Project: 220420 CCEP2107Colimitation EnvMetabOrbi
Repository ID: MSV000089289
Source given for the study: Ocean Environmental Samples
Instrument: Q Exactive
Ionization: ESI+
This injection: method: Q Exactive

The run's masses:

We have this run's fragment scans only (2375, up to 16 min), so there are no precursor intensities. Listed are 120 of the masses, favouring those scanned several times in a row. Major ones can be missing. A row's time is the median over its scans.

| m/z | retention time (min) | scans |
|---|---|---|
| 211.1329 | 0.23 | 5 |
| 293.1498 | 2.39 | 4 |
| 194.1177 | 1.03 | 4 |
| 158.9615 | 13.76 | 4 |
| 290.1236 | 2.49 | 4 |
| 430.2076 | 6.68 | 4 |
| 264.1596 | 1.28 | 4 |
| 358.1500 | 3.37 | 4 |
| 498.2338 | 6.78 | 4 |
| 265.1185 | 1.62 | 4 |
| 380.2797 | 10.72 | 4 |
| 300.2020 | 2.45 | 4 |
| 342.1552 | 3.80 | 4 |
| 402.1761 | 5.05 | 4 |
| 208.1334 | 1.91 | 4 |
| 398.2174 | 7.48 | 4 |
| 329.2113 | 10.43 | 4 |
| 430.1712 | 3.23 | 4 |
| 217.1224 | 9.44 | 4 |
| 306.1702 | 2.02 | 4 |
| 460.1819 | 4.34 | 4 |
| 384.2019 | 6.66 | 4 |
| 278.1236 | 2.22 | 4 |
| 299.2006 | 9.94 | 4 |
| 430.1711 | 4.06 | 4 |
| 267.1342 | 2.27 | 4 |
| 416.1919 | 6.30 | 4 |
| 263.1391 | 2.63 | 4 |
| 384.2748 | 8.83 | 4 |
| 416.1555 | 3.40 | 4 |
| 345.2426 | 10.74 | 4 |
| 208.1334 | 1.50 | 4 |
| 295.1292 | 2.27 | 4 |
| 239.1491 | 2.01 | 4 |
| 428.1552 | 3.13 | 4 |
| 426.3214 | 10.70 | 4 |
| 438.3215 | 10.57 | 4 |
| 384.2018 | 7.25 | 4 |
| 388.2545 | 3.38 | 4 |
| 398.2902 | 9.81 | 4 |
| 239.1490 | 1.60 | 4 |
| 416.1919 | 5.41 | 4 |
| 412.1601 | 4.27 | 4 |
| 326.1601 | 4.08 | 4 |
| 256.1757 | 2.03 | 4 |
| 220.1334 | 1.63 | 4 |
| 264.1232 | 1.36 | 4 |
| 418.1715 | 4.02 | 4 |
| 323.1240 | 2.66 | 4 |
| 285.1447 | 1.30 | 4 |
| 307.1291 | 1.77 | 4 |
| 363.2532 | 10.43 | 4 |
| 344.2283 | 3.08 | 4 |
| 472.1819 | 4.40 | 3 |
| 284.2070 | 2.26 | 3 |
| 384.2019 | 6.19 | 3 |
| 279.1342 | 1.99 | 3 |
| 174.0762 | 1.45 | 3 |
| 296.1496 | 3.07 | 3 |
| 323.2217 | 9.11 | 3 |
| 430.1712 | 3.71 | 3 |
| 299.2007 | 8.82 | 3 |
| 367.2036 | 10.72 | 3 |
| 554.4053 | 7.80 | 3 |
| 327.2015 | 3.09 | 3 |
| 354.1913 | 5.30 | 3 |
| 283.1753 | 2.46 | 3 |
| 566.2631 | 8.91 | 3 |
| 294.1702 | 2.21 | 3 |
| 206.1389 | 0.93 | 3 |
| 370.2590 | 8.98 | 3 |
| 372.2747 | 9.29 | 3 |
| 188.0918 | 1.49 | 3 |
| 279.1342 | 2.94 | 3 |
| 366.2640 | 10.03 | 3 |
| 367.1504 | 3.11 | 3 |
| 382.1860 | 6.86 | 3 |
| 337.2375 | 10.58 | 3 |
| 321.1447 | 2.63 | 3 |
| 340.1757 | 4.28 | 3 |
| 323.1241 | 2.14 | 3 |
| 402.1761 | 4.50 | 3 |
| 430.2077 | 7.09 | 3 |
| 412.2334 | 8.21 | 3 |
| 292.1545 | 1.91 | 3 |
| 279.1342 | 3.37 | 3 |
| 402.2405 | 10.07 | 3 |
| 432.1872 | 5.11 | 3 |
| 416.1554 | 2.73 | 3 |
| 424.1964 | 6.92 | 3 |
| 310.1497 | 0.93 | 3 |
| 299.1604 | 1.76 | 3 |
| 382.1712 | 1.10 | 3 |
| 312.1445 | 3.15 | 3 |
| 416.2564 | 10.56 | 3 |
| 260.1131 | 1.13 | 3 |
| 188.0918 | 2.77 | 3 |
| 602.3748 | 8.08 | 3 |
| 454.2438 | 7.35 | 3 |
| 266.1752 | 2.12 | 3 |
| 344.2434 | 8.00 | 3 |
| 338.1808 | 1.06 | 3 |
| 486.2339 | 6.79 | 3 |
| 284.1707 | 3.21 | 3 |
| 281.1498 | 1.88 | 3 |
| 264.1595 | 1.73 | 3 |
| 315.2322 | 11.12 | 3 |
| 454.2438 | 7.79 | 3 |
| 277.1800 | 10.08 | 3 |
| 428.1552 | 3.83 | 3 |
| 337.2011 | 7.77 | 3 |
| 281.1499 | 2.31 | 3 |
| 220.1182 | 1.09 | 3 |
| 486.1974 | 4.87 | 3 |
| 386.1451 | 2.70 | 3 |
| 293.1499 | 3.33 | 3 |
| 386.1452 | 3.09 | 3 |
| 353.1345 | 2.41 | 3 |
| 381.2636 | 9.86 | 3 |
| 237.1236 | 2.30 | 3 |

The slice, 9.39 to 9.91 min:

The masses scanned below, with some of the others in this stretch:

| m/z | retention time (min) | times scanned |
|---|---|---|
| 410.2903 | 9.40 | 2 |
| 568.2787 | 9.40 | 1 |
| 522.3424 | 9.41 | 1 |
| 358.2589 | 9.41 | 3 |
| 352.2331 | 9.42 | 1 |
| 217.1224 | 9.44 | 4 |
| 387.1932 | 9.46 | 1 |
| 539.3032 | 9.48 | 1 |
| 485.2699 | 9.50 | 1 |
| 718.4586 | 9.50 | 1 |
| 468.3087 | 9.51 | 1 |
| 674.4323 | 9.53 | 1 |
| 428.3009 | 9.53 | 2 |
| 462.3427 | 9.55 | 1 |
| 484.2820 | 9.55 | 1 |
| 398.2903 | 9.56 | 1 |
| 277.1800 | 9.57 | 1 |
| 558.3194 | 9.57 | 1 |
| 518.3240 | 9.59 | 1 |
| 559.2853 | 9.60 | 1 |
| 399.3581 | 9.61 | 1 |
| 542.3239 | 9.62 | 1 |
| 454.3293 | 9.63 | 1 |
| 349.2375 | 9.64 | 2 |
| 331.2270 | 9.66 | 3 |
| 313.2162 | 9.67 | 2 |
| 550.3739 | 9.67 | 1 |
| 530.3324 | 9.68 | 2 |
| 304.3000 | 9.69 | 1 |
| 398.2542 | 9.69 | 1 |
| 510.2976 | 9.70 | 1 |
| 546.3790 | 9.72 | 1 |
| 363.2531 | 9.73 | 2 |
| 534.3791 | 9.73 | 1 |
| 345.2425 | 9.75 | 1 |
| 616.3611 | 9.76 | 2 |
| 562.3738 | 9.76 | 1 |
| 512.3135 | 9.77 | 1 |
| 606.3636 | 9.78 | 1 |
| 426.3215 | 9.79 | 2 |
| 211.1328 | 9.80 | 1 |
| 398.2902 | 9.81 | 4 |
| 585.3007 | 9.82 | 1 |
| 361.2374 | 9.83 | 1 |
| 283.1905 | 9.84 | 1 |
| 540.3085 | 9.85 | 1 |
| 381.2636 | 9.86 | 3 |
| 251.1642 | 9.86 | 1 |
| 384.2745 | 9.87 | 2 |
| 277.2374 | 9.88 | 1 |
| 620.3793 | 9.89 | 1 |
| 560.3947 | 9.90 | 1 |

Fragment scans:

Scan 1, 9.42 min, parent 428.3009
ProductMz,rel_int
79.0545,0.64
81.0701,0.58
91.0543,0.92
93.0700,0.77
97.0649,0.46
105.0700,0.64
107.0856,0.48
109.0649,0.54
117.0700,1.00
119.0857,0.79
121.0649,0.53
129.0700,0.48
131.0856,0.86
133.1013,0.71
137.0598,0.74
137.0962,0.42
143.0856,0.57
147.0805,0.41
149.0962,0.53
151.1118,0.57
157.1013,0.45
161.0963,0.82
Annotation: Likely formula C23H38O6 ([M+NH4]+, ion C23H42NO6+). Confidence 0.95.
Peaks:
- m/z 79.0545 C6H7+
- m/z 81.0701 C6H9+
- m/z 91.0543 C7H7+
- m/z 93.0700 C7H9+
- m/z 97.0649 C6H9O+
- m/z 105.0700 C8H9+
- m/z 107.0856 C8H11+
- m/z 109.0649 C7H9O+
- m/z 117.0700 C9H9+
- m/z 119.0857 C9H11+
- m/z 121.0649 C8H9O+
- m/z 129.0700 C10H9+
- m/z 131.0856 C10H11+
- m/z 133.1013 C10H13+
- m/z 137.0598 C8H9O2+
- m/z 137.0962 C9H13O+
- m/z 143.0856 C11H11+
- m/z 147.0805 C10H11O+
- m/z 149.0962 C10H13O+
- m/z 151.1118 C10H15O+
- m/z 157.1013 C12H13+
- m/z 161.0963 C11H13O+

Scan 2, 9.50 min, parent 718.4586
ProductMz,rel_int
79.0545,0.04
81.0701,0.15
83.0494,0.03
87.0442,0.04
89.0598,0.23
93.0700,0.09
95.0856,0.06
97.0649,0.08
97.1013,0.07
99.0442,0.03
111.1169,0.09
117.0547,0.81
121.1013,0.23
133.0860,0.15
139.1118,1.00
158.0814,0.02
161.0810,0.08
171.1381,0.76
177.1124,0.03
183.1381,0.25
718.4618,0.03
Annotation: Likely formula C33H64O15 ([M+NH4]+, ion C33H68NO15+). Confidence 0.99.
Peaks:
- m/z 81.0701 C6H9+
- m/z 89.0598 C4H9O2+
- m/z 93.0700 C7H9+
- m/z 95.0856 C7H11+
- m/z 97.0649 C6H9O+
- m/z 97.1013 C7H13+
- m/z 111.1169 C8H15+
- m/z 117.0547 C5H9O3+
- m/z 121.1013 C9H13+
- m/z 133.0860 C6H13O3+
- m/z 139.1118 C9H15O+
- m/z 161.0810 C7H13O4+
- m/z 171.1381 C10H19O2+
- m/z 183.1381 C11H19O2+
- m/z 718.4618 C33H68NO15+ precursor

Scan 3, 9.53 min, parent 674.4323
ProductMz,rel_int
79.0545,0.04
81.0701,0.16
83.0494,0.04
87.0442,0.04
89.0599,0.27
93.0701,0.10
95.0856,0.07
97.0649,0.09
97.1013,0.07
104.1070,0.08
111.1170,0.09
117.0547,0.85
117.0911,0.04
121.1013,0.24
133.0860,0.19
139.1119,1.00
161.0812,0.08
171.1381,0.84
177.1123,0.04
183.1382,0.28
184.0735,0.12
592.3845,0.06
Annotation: Likely formula C31H60O14 ([M+NH4]+, ion C31H64NO14+). Confidence 1.00. Likely class: Carboxylic acids and derivatives.
Peaks:
- m/z 79.0545 C6H7+
- m/z 81.0701 C6H9+
- m/z 87.0442 C4H7O2+
- m/z 89.0599 C4H9O2+
- m/z 93.0701 C7H9+
- m/z 95.0856 C7H11+
- m/z 97.0649 C6H9O+
- m/z 97.1013 C7H13+
- m/z 111.1170 C8H15+
- m/z 117.0547 C5H9O3+
- m/z 121.1013 C9H13+
- m/z 133.0860 C6H13O3+
- m/z 139.1119 C9H15O+
- m/z 161.0812 C7H13O4+
- m/z 171.1381 C10H19O2+
- m/z 183.1382 C11H19O2+

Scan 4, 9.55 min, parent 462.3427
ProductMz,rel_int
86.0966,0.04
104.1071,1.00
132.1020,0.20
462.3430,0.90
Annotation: The ion is C24H48NO7+. Confidence 0.90.
Peaks:
- m/z 104.1071 C5H14NO+
- m/z 132.1020 C6H14NO2+
- m/z 462.3430 C24H48NO7+ precursor

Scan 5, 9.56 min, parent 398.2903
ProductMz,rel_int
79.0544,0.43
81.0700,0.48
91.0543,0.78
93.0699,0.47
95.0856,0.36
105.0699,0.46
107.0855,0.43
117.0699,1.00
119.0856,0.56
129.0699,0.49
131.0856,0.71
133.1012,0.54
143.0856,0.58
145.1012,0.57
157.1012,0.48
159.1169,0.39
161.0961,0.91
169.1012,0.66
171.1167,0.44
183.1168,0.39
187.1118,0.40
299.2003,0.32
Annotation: The ion is C22H40NO5+. Confidence 1.00.
Peaks:
- m/z 79.0544 C6H7+
- m/z 81.0700 C6H9+
- m/z 91.0543 C7H7+
- m/z 93.0699 C7H9+
- m/z 95.0856 C7H11+
- m/z 105.0699 C8H9+
- m/z 107.0855 C8H11+
- m/z 117.0699 C9H9+
- m/z 119.0856 C9H11+
- m/z 129.0699 C10H9+
- m/z 131.0856 C10H11+
- m/z 133.1012 C10H13+
- m/z 143.0856 C11H11+
- m/z 145.1012 C11H13+
- m/z 157.1012 C12H13+
- m/z 159.1169 C12H15+
- m/z 161.0961 C11H13O+
- m/z 169.1012 C13H13+
- m/z 171.1167 C13H15+
- m/z 183.1168 C14H15+
- m/z 187.1118 C13H15O+
- m/z 299.2003 C20H27O2+

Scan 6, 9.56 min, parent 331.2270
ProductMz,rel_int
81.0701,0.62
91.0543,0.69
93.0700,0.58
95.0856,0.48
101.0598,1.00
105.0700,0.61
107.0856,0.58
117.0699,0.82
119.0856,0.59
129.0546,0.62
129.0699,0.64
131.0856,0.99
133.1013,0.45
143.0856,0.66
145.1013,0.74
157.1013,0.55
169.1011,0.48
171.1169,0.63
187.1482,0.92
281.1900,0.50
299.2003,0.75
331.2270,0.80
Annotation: The ion is C21H31O3+. Confidence 1.00.
Peaks:
- m/z 81.0701 C6H9+
- m/z 91.0543 C7H7+
- m/z 93.0700 C7H9+
- m/z 95.0856 C7H11+
- m/z 101.0598 C5H9O2+
- m/z 105.0700 C8H9+
- m/z 107.0856 C8H11+
- m/z 117.0699 C9H9+
- m/z 119.0856 C9H11+
- m/z 129.0546 C6H9O3+
- m/z 129.0699 C10H9+
- m/z 131.0856 C10H11+
- m/z 133.1013 C10H13+
- m/z 143.0856 C11H11+
- m/z 145.1013 C11H13+
- m/z 157.1013 C12H13+
- m/z 169.1011 C13H13+
- m/z 171.1169 C13H15+
- m/z 187.1482 C14H19+
- m/z 281.1900 C20H25O+
- m/z 299.2003 C20H27O2+ (CH4O lost)
- m/z 331.2270 C21H31O3+ precursor

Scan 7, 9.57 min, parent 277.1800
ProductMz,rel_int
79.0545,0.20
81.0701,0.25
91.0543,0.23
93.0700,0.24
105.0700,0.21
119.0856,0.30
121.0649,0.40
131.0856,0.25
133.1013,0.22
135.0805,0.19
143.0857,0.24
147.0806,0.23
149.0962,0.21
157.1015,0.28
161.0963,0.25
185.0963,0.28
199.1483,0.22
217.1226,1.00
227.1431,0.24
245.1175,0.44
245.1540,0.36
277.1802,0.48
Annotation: The ion is C17H25O3+. Confidence 1.00.
Peaks:
- m/z 79.0545 C6H7+
- m/z 81.0701 C6H9+
- m/z 91.0543 C7H7+
- m/z 93.0700 C7H9+
- m/z 105.0700 C8H9+
- m/z 119.0856 C9H11+
- m/z 121.0649 C8H9O+
- m/z 131.0856 C10H11+
- m/z 133.1013 C10H13+
- m/z 135.0805 C9H11O+
- m/z 143.0857 C11H11+
- m/z 147.0806 C10H11O+
- m/z 149.0962 C10H13O+
- m/z 157.1015 C12H13+
- m/z 161.0963 C11H13O+
- m/z 199.1483 C15H19+ (C2H6O3 lost)
- m/z 217.1226 C14H17O2+ (C3H8O lost)
- m/z 227.1431 C16H19O+
- m/z 245.1540 C16H21O2+ (CH4O lost)
- m/z 277.1802 C17H25O3+ precursor

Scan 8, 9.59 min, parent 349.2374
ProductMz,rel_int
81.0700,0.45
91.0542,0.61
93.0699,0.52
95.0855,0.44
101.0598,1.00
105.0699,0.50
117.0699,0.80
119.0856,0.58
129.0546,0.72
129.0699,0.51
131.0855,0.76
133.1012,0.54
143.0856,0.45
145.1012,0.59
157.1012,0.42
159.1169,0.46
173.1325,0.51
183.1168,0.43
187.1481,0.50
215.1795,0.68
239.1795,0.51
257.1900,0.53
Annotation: The ion is C21H33O4+. Confidence 1.00.
Peaks:
- m/z 81.0700 C6H9+
- m/z 91.0542 C7H7+
- m/z 93.0699 C7H9+
- m/z 95.0855 C7H11+
- m/z 101.0598 C5H9O2+
- m/z 105.0699 C8H9+
- m/z 117.0699 C9H9+
- m/z 119.0856 C9H11+
- m/z 129.0546 C6H9O3+
- m/z 129.0699 C10H9+
- m/z 131.0855 C10H11+
- m/z 133.1012 C10H13+
- m/z 143.0856 C11H11+
- m/z 145.1012 C11H13+
- m/z 157.1012 C12H13+
- m/z 159.1169 C12H15+
- m/z 173.1325 C13H17+
- m/z 183.1168 C14H15+
- m/z 187.1481 C14H19+
- m/z 215.1795 C16H23+
- m/z 239.1795 C18H23+
- m/z 257.1900 C18H25O+ (C3H8O3 lost)

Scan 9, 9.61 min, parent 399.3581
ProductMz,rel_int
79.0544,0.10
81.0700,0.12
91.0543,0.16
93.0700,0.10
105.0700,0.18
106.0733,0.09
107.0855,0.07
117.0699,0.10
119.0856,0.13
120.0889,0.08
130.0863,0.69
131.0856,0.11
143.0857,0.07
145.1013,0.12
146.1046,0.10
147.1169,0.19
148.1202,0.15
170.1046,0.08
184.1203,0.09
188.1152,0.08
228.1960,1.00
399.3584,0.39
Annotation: Likely formula C23H46N2O3 ([M+H]+, ion C23H47N2O3+). Confidence 0.89. Likely class: Carboxylic acids and derivatives. This scan alone may not settle the call.
Peaks:
- m/z 79.0544 C6H7+
- m/z 81.0700 C6H9+
- m/z 91.0543 C7H7+
- m/z 93.0700 C7H9+
- m/z 105.0700 C8H9+
- m/z 107.0855 C8H11+
- m/z 117.0699 C9H9+
- m/z 119.0856 C9H11+
- m/z 130.0863 C6H12NO2+
- m/z 131.0856 C10H11+
- m/z 143.0857 C11H11+
- m/z 145.1013 C11H13+
- m/z 147.1169 C11H15+
- m/z 228.1960 C13H26NO2+
- m/z 399.3584 C23H47N2O3+ precursor

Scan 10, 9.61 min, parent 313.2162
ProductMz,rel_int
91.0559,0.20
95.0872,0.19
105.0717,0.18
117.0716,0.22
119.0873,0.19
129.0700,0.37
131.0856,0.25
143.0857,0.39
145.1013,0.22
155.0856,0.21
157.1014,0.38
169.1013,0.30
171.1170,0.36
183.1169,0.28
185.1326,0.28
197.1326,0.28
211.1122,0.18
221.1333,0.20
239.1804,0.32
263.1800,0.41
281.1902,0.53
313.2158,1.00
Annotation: The ion is C21H29O2+. Confidence 1.00.
Peaks:
- m/z 129.0700 C10H9+
- m/z 131.0856 C10H11+
- m/z 143.0857 C11H11+
- m/z 145.1013 C11H13+
- m/z 155.0856 C12H11+
- m/z 157.1014 C12H13+
- m/z 169.1013 C13H13+
- m/z 171.1170 C13H15+
- m/z 183.1169 C14H15+
- m/z 185.1326 C14H17+
- m/z 197.1326 C15H17+
- m/z 211.1122 C15H15O+
- m/z 239.1804 C18H23+ (C3H6O2 lost)
- m/z 263.1800 C20H23+
- m/z 281.1902 C20H25O+ (CH4O lost)
- m/z 313.2158 C21H29O2+ precursor

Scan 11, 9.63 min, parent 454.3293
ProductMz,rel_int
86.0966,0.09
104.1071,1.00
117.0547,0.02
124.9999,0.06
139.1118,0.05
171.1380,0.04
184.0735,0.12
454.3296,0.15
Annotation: A weak lead: LPC O-14:0, C22H48NO6P, [M+H]+. Confidence 0.54.
Peaks:
- m/z 86.0966 C5H12N+
- m/z 104.1071 C5H14NO+
- m/z 124.9999 C2H6O4P+
- m/z 139.1118 C9H15O+
- m/z 171.1380 C10H19O2+
- m/z 184.0735 C5H15NO4P+
- m/z 454.3296 C22H49NO6P+ precursor

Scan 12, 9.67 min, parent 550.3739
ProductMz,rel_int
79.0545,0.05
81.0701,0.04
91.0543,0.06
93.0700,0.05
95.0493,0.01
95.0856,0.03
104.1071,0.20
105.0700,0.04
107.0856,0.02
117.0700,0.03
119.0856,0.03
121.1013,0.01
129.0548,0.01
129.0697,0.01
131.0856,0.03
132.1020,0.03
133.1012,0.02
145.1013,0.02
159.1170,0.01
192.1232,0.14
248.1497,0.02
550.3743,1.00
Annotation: Ion formula probably C31H52NO7+. Confidence 0.76.
Peaks:
- m/z 79.0545 C6H7+
- m/z 81.0701 C6H9+
- m/z 91.0543 C7H7+
- m/z 93.0700 C7H9+
- m/z 95.0493 C6H7O+
- m/z 95.0856 C7H11+
- m/z 104.1071 C5H14NO+
- m/z 105.0700 C8H9+
- m/z 107.0856 C8H11+
- m/z 117.0700 C9H9+
- m/z 119.0856 C9H11+
- m/z 121.1013 C9H13+
- m/z 129.0548 C6H9O3+
- m/z 129.0697 C10H9+
- m/z 131.0856 C10H11+
- m/z 132.1020 C6H14NO2+
- m/z 133.1012 C10H13+
- m/z 145.1013 C11H13+
- m/z 159.1170 C12H15+
- m/z 192.1232 C8H18NO4+
- m/z 248.1497 C11H22NO5+
- m/z 550.3743 C31H52NO7+ precursor

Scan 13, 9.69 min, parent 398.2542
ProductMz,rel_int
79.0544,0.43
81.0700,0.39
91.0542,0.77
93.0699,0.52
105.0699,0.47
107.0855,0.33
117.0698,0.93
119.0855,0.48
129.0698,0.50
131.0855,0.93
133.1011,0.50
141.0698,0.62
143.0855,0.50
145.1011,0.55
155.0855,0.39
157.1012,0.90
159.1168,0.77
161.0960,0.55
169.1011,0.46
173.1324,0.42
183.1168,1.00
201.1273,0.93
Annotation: Likely formula C21H32O6 ([M+NH4]+, ion C21H36NO6+). Confidence 0.85.
Peaks:
- m/z 79.0544 C6H7+
- m/z 81.0700 C6H9+
- m/z 91.0542 C7H7+
- m/z 93.0699 C7H9+
- m/z 105.0699 C8H9+
- m/z 107.0855 C8H11+
- m/z 117.0698 C9H9+
- m/z 119.0855 C9H11+
- m/z 129.0698 C10H9+
- m/z 131.0855 C10H11+
- m/z 133.1011 C10H13+
- m/z 141.0698 C11H9+
- m/z 143.0855 C11H11+
- m/z 145.1011 C11H13+
- m/z 155.0855 C12H11+
- m/z 157.1012 C12H13+
- m/z 159.1168 C12H15+
- m/z 161.0960 C11H13O+
- m/z 169.1011 C13H13+
- m/z 173.1324 C13H17+
- m/z 183.1168 C14H15+
- m/z 201.1273 C14H17O+

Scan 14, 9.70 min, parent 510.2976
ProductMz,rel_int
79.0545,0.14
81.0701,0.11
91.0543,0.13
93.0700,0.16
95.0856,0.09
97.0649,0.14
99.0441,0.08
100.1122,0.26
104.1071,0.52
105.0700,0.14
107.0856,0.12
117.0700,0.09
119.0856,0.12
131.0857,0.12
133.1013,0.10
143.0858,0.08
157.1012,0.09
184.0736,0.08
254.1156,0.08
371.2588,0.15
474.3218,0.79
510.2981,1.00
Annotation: Neutral losses: HCl to 474.3218. Fragments with one fitting formula: 157.1012 C12H13+, 143.0858 C11H11+, 133.1013 C10H13+, 131.0857 C10H11+, 119.0856 C9H11+, 117.0700 C9H9+, 107.0856 C8H11+, 105.0700 C8H9+, 104.1071 C5H14NO+, 100.1122 C6H14N+, 99.0441 C5H7O2+, 97.0649 C6H9O+, 95.0856 C7H11+, 93.0700 C7H9+, 91.0543 C7H7+, 81.0701 C6H9+, 79.0545 C6H7+. Commonly read as 104.1071 (choline), 91.0543 (benzyl or tropylium), though other structures fit.

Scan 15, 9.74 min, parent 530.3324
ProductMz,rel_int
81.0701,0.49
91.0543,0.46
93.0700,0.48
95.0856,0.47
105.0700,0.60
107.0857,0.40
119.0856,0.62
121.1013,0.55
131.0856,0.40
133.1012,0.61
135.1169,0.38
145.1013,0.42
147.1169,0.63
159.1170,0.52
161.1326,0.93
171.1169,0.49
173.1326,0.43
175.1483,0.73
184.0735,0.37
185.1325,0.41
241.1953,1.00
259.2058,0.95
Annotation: Formula candidates: C27H48NO9+ 0.86. If C27H48NO9+: peaks explained: 259.2058 C18H27O+, 241.1953 C18H25+, 185.1325 C14H17+, 175.1483 C13H19+, 173.1326 C13H17+, 171.1169 C13H15+, 161.1326 C12H17+, 159.1170 C12H15+, 147.1169 C11H15+, 145.1013 C11H13+, 135.1169 C10H15+, 133.1012 C10H13+, 131.0856 C10H11+, 121.1013 C9H13+, 119.0856 C9H11+, 107.0857 C8H11+, 105.0700 C8H9+, 95.0856 C7H11+, 93.0700 C7H9+, 91.0543 C7H7+, 81.0701 C6H9+.

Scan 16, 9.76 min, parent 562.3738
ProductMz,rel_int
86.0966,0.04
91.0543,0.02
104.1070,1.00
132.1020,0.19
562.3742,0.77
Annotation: Ion formula probably C32H52NO7+. Confidence 0.85. Likely class: Glycerolipids.
Peaks:
- m/z 104.1070 C5H14NO+
- m/z 132.1020 C6H14NO2+
- m/z 562.3742 C32H52NO7+ precursor

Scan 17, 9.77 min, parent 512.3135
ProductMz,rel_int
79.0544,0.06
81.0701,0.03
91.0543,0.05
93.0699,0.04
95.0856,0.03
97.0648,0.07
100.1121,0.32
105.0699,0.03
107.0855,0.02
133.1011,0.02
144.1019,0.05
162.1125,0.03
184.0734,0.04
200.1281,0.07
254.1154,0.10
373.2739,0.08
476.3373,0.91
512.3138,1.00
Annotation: Neutral losses: HCl to 476.3373. Fragments with one fitting formula: 144.1019 C7H14NO2+, 100.1121 C6H14N+, 97.0648 C6H9O+, 91.0543 C7H7+, 79.0544 C6H7+.

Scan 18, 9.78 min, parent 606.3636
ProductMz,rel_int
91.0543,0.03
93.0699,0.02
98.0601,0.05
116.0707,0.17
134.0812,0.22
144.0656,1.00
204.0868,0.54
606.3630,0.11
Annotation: Formula candidates: C33H52NO9+ 0.86. Fragments with one fitting formula: 144.0656 C6H10NO3+, 134.0812 C5H12NO3+, 116.0707 C5H10NO2+.

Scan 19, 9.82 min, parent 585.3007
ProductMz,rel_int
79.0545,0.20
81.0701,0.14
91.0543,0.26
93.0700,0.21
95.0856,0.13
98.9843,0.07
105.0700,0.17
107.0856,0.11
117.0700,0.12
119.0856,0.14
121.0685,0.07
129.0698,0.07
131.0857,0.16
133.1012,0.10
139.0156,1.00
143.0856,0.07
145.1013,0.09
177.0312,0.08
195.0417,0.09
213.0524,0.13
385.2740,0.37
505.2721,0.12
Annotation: Fragments with one fitting formula: 145.1013 C11H13+, 143.0856 C11H11+, 133.1012 C10H13+, 131.0857 C10H11+, 129.0698 C10H9+, 119.0856 C9H11+, 117.0700 C9H9+, 107.0856 C8H11+, 105.0700 C8H9+, 95.0856 C7H11+, 93.0700 C7H9+, 91.0543 C7H7+, 81.0701 C6H9+, 79.0545 C6H7+. Commonly read as 91.0543 (benzyl or tropylium), though other structures fit.

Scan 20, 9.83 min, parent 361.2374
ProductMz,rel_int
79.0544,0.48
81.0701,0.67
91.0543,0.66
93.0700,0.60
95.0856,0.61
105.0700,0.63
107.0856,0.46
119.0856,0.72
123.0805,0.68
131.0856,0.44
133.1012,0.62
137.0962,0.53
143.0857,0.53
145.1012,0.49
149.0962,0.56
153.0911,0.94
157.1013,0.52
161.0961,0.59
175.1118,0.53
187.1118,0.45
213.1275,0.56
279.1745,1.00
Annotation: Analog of 4-Androsten-11beta-ol-3,17-dione (CC12CC(O)C3C(CCC4=CC(=O)CCC43C)C1CCC2=O); mass difference +58.0419, +C3H6O. 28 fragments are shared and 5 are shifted. Ion C22H33O4+, neutral C22H32O4. The link is tentative.
Peaks:
- m/z 79.0544 C6H7+
- m/z 81.0701 C6H9+
- m/z 91.0543 C7H7+
- m/z 93.0700 C7H9+
- m/z 95.0856 C7H11+
- m/z 105.0700 C8H9+
- m/z 107.0856 C8H11+
- m/z 119.0856 C9H11+
- m/z 123.0805 C8H11O+
- m/z 131.0856 C10H11+
- m/z 133.1012 C10H13+
- m/z 137.0962 C9H13O+
- m/z 143.0857 C11H11+
- m/z 145.1012 C11H13+
- m/z 149.0962 C10H13O+
- m/z 153.0911 C9H13O2+
- m/z 157.1013 C12H13+
- m/z 161.0961 C11H13O+
- m/z 175.1118 C12H15O+
- m/z 187.1118 C13H15O+
- m/z 213.1275 C15H17O+

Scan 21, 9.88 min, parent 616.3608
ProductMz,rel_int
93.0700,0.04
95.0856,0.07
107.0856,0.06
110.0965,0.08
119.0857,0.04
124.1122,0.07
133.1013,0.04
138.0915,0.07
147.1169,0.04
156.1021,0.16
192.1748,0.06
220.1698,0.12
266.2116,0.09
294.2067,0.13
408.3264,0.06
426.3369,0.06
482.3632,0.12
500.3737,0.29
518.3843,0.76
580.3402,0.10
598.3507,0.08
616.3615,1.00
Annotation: Formula candidates: C33H55KNO7+ 0.25. Neutral losses: H2O to 598.3507, 2 H2O to 580.3402, H3PO4 to 518.3843. Fragments with one fitting formula: 156.1021 C8H14NO2+, 147.1169 C11H15+, 138.0915 C8H12NO+, 133.1013 C10H13+, 124.1122 C8H14N+, 119.0857 C9H11+, 110.0965 C7H12N+, 107.0856 C8H11+, 95.0856 C7H11+, 93.0700 C7H9+.

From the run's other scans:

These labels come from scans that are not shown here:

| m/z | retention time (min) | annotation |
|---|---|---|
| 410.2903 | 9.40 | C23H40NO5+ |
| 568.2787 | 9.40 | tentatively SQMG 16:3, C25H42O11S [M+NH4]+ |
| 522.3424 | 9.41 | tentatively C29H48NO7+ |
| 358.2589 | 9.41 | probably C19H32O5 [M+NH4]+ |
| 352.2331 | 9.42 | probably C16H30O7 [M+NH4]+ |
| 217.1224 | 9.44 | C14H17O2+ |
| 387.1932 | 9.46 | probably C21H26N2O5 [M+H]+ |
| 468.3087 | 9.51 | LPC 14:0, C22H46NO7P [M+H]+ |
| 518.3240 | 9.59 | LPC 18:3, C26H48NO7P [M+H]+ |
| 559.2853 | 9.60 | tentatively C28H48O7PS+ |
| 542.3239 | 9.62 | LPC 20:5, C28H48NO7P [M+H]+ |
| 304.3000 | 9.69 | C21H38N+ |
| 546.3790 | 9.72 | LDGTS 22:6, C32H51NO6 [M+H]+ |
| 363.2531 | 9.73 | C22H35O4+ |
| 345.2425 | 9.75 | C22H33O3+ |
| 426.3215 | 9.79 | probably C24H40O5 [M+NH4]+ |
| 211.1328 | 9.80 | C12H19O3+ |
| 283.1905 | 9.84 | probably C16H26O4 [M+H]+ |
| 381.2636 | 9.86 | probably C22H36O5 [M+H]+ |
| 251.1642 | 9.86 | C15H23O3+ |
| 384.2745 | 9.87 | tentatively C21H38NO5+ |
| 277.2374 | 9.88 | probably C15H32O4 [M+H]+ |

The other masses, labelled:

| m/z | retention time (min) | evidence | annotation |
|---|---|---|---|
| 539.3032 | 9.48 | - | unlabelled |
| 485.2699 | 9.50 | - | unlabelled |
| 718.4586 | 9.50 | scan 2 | probably C33H64O15 [M+NH4]+ |
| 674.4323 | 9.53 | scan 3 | probably C31H60O14 [M+NH4]+ |
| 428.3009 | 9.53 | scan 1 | probably C23H38O6 [M+NH4]+ |
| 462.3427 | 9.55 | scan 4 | C24H48NO7+ |
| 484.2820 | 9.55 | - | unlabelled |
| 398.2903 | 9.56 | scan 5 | C22H40NO5+ |
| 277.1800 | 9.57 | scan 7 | C17H25O3+ |
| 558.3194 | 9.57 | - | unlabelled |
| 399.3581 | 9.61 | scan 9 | probably C23H46N2O3 [M+H]+ |
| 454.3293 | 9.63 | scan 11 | tentatively LPC O-14:0, C22H48NO6P [M+H]+ |
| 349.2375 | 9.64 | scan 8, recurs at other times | C21H33O4+ (perhaps background, or a peak's tail) |
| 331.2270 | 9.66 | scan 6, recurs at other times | C21H31O3+ (perhaps background, or a peak's tail) |
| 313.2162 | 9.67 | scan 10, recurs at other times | C21H29O2+ (perhaps background, or a peak's tail) |
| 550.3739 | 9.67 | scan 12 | tentatively C31H52NO7+ |
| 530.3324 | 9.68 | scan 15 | unlabelled |
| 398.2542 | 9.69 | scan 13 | probably C21H32O6 [M+NH4]+ |
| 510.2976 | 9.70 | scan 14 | unlabelled |
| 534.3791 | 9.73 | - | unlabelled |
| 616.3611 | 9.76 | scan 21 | unlabelled |
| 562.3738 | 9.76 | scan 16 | tentatively C32H52NO7+ |
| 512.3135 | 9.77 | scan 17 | unlabelled |
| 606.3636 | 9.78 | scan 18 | unlabelled |
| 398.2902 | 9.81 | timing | probably [M+NH4]+ of the molecule that gives 381.2636 (C22H36O5) |
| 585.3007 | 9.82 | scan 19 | unlabelled |
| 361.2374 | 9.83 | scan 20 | C22H33O4+ |
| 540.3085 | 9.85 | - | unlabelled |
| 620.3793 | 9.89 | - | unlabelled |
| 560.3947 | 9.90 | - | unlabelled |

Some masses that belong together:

- At 9.86 min, 2 masses probably come from one molecule, C22H36O5: 381.2636 [M+H]+ and 398.2902 [M+NH4]+.